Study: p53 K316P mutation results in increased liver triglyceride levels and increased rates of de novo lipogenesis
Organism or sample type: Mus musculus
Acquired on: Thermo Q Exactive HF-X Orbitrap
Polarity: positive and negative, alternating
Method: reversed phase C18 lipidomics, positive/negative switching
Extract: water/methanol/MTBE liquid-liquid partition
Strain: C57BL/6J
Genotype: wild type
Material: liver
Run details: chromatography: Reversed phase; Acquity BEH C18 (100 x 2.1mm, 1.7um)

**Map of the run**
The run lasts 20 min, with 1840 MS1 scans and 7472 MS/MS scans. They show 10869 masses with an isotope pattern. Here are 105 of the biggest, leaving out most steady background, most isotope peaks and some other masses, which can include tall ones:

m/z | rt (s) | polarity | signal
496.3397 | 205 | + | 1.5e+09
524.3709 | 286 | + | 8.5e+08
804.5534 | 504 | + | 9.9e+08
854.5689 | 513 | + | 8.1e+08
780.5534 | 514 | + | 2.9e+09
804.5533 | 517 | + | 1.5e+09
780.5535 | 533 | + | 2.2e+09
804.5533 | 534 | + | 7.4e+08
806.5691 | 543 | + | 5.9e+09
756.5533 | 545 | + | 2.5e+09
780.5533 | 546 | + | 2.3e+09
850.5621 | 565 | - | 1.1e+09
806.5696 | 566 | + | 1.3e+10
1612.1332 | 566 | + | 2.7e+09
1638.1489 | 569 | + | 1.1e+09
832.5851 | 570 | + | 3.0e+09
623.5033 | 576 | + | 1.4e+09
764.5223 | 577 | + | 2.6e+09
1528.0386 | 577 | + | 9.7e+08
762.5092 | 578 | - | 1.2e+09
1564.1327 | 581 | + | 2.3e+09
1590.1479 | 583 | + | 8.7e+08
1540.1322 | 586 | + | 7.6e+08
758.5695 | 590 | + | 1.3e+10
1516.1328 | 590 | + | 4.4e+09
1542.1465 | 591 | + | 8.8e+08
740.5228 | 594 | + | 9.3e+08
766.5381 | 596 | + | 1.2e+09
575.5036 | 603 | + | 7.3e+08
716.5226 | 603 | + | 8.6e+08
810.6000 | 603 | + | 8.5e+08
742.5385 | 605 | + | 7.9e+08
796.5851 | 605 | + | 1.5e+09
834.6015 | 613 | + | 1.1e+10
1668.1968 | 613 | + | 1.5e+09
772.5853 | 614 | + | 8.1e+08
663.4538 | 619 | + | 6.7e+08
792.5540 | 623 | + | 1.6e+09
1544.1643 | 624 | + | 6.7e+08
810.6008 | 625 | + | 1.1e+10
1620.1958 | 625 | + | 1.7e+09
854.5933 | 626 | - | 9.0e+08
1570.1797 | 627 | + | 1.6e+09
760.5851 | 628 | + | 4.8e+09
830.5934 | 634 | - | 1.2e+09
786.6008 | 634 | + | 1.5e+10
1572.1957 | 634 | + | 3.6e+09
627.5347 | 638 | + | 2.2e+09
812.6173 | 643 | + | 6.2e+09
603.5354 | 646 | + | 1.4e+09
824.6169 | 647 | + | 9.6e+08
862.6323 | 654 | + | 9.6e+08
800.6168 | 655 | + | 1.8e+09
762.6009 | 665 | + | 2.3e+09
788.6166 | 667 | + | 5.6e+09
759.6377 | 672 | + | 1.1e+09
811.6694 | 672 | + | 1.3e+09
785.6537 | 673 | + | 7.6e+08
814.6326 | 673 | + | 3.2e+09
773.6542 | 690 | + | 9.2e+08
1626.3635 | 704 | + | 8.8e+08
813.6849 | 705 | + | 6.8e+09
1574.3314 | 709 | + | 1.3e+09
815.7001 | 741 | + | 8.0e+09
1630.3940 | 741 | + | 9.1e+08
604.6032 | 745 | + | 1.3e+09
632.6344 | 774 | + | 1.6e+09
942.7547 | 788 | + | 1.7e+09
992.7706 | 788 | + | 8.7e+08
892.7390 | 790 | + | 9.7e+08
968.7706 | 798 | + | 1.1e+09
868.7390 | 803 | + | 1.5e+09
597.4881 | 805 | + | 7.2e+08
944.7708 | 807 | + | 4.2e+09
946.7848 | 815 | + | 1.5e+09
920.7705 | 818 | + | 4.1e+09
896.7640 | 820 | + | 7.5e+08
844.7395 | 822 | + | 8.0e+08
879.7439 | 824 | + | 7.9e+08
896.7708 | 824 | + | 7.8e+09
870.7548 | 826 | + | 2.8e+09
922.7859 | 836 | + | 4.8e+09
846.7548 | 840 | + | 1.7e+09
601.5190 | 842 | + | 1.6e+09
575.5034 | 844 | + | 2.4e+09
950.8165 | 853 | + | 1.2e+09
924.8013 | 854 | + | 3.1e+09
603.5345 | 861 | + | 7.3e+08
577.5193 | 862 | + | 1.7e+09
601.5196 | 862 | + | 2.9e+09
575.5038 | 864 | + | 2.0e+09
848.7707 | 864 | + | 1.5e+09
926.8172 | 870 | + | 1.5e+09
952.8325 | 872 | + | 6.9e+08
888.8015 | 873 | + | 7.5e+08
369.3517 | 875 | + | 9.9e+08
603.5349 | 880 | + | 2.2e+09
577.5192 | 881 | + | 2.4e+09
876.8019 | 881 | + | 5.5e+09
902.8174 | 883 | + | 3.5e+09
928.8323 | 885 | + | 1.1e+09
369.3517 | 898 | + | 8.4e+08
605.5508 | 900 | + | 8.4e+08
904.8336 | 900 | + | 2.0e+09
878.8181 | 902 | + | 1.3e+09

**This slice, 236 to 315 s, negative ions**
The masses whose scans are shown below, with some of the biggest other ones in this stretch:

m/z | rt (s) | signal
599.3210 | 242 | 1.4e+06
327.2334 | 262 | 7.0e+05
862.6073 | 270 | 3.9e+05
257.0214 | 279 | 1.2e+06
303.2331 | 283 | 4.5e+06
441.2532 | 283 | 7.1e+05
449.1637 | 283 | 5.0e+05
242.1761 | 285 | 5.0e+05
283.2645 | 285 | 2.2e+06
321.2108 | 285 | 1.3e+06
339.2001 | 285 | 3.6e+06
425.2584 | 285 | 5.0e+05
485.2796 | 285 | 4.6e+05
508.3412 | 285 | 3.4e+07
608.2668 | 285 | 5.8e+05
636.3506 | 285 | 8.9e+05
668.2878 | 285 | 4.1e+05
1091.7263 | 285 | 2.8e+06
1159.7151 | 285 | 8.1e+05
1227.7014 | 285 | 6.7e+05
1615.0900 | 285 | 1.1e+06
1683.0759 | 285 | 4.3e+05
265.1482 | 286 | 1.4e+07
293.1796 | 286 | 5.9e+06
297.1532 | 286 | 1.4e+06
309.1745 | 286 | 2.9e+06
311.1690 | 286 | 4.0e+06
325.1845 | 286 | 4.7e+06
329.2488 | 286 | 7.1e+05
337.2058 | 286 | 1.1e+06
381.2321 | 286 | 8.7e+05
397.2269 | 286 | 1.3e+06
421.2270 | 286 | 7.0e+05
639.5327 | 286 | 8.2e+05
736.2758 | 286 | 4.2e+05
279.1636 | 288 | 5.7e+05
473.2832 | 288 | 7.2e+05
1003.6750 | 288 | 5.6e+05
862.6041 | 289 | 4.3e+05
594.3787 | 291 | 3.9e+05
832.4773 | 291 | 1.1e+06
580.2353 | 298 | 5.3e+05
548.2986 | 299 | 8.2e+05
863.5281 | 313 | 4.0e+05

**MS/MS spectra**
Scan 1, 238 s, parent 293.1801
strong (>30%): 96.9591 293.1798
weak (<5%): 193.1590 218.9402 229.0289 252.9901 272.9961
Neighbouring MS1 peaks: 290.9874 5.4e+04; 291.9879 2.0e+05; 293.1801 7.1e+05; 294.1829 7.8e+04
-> Ion C14H29O4S-, likely [M-H]- of C14H30O4S; structure open.

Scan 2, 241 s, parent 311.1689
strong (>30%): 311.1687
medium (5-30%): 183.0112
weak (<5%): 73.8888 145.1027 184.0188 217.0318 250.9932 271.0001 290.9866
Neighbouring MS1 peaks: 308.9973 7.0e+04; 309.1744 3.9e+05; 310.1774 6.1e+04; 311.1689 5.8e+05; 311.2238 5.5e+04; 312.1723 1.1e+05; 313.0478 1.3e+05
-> Ion C17H27O3S-, likely [M-H]- of C17H28O3S; structure open.

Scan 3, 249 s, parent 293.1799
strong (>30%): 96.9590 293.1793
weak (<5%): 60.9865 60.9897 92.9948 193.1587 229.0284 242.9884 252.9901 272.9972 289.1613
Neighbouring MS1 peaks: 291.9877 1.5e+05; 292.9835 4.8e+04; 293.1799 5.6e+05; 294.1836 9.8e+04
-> Ion C14H29O4S-, likely [M-H]- of C14H30O4S; structure open.

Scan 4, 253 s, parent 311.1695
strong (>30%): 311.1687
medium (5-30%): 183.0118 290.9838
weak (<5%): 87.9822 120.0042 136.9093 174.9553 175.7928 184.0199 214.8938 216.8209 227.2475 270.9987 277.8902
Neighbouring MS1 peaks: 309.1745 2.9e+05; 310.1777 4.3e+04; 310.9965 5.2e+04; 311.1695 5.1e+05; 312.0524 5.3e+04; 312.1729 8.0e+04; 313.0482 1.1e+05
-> Ion formula C17H27O3S-; adduct and structure open. This scan alone may not settle the call.

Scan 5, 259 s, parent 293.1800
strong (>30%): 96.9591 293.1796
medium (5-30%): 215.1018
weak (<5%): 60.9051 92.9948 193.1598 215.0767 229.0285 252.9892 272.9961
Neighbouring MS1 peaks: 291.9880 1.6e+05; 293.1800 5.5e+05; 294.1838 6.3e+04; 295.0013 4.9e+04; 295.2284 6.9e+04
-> Ion C14H29O4S-, likely [M-H]- of C14H30O4S; structure open.

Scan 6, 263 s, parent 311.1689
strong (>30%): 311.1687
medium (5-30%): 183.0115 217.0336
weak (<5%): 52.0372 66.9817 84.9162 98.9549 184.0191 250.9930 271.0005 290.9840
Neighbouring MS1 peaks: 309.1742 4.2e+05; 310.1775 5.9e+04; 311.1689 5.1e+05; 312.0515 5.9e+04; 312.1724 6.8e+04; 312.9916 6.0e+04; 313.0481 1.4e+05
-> Ion C17H27O3S-, likely [M-H]- of C17H28O3S; structure open.

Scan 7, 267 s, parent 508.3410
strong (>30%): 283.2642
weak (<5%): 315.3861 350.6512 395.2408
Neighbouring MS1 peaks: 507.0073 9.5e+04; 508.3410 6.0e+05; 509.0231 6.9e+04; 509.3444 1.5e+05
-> Best ion formula, uncertain: C25H51NO7P-. Likely class: Glycerophospholipids.
Possible structures for C25H52NO7P [M-H]- (probability): CCCCCCCCCCCCCCCCCC(=O)OC(CO)COP(=O)(O)OCCN(C)C, p=0.07 | CCCCCCCCCCCCCCCCCC(=O)OCC(O)COP(=O)(O)OCCN(C)C, p=0.05 | not listed, p=0.88
Fragment ions: 283.2642 C18H35O2-

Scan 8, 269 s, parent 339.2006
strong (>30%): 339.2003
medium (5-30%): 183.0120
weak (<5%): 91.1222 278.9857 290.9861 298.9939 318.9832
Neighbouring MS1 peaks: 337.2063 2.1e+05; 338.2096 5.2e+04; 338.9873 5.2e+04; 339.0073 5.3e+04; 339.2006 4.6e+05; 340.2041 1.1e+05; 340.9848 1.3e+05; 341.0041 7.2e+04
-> Ion C19H31O3S-, likely [M-H]- of C19H32O3S; structure open.

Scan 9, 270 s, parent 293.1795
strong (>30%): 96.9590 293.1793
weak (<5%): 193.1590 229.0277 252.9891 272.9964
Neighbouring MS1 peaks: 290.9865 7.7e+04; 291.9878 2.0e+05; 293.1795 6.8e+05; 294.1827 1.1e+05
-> Ion C14H29O4S-, likely [M-H]- of C14H30O4S; structure open.

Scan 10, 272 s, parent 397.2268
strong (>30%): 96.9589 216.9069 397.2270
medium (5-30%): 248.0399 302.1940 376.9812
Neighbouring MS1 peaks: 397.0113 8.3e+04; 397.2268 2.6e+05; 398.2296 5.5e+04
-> Ion formula C18H37O7S-; adduct and structure open. This scan alone may not settle the call.

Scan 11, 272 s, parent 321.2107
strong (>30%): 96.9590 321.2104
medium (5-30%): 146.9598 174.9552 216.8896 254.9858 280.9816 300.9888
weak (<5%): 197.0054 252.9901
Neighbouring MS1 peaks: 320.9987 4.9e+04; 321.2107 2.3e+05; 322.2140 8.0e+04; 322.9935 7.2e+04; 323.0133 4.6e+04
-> Ion C16H33O4S-, likely [M-H]- of C16H34O4S; structure open.

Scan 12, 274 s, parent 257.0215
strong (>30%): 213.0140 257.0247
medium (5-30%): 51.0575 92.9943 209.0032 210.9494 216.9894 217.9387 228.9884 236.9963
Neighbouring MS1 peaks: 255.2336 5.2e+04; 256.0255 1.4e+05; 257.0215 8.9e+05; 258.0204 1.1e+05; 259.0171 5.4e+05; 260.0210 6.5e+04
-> Likely nickel adduct ion: NiC6H16N2O3Cl-. This scan alone may not settle the call.

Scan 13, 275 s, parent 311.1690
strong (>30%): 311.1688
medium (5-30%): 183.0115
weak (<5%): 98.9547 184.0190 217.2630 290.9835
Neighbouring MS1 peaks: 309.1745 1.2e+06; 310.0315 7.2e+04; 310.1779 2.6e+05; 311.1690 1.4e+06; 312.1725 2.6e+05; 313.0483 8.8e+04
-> Ion formula C17H27O3S-; adduct and structure open.

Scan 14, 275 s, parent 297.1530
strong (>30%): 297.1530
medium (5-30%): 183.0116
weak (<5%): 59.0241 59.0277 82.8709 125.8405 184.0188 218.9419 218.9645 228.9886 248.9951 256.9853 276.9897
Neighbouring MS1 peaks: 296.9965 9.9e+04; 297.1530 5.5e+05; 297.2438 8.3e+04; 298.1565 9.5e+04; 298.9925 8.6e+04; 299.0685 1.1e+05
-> Best ion formula, uncertain: C16H25O3S-. This scan alone may not settle the call.

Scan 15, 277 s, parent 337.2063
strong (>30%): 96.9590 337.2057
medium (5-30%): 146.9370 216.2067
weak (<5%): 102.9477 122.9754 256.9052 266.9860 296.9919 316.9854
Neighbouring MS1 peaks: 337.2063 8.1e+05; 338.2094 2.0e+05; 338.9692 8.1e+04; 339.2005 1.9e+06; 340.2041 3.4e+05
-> Ion C16H33O5S-, likely [M-H]- of C16H34O5S; structure open.

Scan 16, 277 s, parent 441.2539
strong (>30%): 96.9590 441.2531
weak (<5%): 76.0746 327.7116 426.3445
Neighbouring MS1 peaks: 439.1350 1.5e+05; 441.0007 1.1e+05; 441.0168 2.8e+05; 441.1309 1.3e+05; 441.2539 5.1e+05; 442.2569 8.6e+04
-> Ion formula C20H41O8S-; adduct and structure open. This scan alone may not settle the call. The spectrum may be mixed.

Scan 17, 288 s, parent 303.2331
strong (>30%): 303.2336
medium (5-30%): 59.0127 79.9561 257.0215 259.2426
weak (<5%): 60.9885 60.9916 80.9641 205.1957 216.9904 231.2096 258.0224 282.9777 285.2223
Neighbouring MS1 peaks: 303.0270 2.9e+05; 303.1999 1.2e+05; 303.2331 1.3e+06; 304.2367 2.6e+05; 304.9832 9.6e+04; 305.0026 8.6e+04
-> Ion formula C20H31O2-; adduct and structure open.

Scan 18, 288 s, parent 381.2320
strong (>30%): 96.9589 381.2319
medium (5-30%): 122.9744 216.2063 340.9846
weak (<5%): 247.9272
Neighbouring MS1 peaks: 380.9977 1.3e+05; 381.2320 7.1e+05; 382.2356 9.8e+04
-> Best ion formula, uncertain: C18H37O6S-. This scan alone may not settle the call.

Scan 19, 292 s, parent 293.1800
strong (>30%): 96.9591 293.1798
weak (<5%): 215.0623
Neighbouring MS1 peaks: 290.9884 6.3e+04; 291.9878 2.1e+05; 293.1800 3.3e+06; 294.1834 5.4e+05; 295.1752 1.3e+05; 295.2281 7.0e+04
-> Ion C14H29O4S-, likely [M-H]- of C14H30O4S; structure open.

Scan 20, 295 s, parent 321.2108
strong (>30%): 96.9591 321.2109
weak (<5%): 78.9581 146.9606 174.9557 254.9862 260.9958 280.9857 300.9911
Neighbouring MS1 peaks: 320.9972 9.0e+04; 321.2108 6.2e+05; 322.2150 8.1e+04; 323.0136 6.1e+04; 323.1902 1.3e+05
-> Ion C16H33O4S-, likely [M-H]- of C16H34O4S; structure open.

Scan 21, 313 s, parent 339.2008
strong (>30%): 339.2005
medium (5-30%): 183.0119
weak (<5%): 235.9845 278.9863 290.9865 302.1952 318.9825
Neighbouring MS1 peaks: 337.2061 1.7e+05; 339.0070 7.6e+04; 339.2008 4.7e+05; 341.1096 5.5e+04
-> Ion C19H31O3S-, likely [M-H]- of C19H32O3S; structure open.

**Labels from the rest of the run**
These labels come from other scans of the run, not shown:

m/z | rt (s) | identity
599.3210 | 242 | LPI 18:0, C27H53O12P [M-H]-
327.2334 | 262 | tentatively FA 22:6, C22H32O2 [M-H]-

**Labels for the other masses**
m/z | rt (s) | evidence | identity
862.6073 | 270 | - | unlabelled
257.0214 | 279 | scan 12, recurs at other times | probably a nickel adduct ion (perhaps background, or a peak's tail)
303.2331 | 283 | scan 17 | probably C20H31O2-
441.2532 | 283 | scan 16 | probably C20H41O8S- (the spectrum may be mixed)
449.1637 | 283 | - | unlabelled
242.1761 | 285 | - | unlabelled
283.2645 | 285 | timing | probably an in-source fragment of the molecule that gives 508.3412 (tentatively C25H51NO7P-)
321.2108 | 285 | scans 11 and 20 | probably C16H34O4S [M-H]-
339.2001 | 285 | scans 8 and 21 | probably C19H32O3S [M-H]-
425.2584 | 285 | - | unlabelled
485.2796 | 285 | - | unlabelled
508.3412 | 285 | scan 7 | tentatively C25H51NO7P-
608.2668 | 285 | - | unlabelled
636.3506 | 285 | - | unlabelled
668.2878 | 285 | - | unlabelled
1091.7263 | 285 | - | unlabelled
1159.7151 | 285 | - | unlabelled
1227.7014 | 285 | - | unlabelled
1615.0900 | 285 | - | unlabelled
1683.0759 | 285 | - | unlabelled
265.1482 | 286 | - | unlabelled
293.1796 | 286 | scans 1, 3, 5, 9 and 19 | probably C14H30O4S [M-H]-
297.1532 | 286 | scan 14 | tentatively C16H25O3S-
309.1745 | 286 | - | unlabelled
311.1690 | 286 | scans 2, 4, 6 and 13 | probably C17H28O3S [M-H]-
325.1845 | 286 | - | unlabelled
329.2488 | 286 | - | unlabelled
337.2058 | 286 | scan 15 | probably C16H34O5S [M-H]-
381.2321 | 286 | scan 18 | tentatively C18H37O6S-
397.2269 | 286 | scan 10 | probably C18H37O7S-
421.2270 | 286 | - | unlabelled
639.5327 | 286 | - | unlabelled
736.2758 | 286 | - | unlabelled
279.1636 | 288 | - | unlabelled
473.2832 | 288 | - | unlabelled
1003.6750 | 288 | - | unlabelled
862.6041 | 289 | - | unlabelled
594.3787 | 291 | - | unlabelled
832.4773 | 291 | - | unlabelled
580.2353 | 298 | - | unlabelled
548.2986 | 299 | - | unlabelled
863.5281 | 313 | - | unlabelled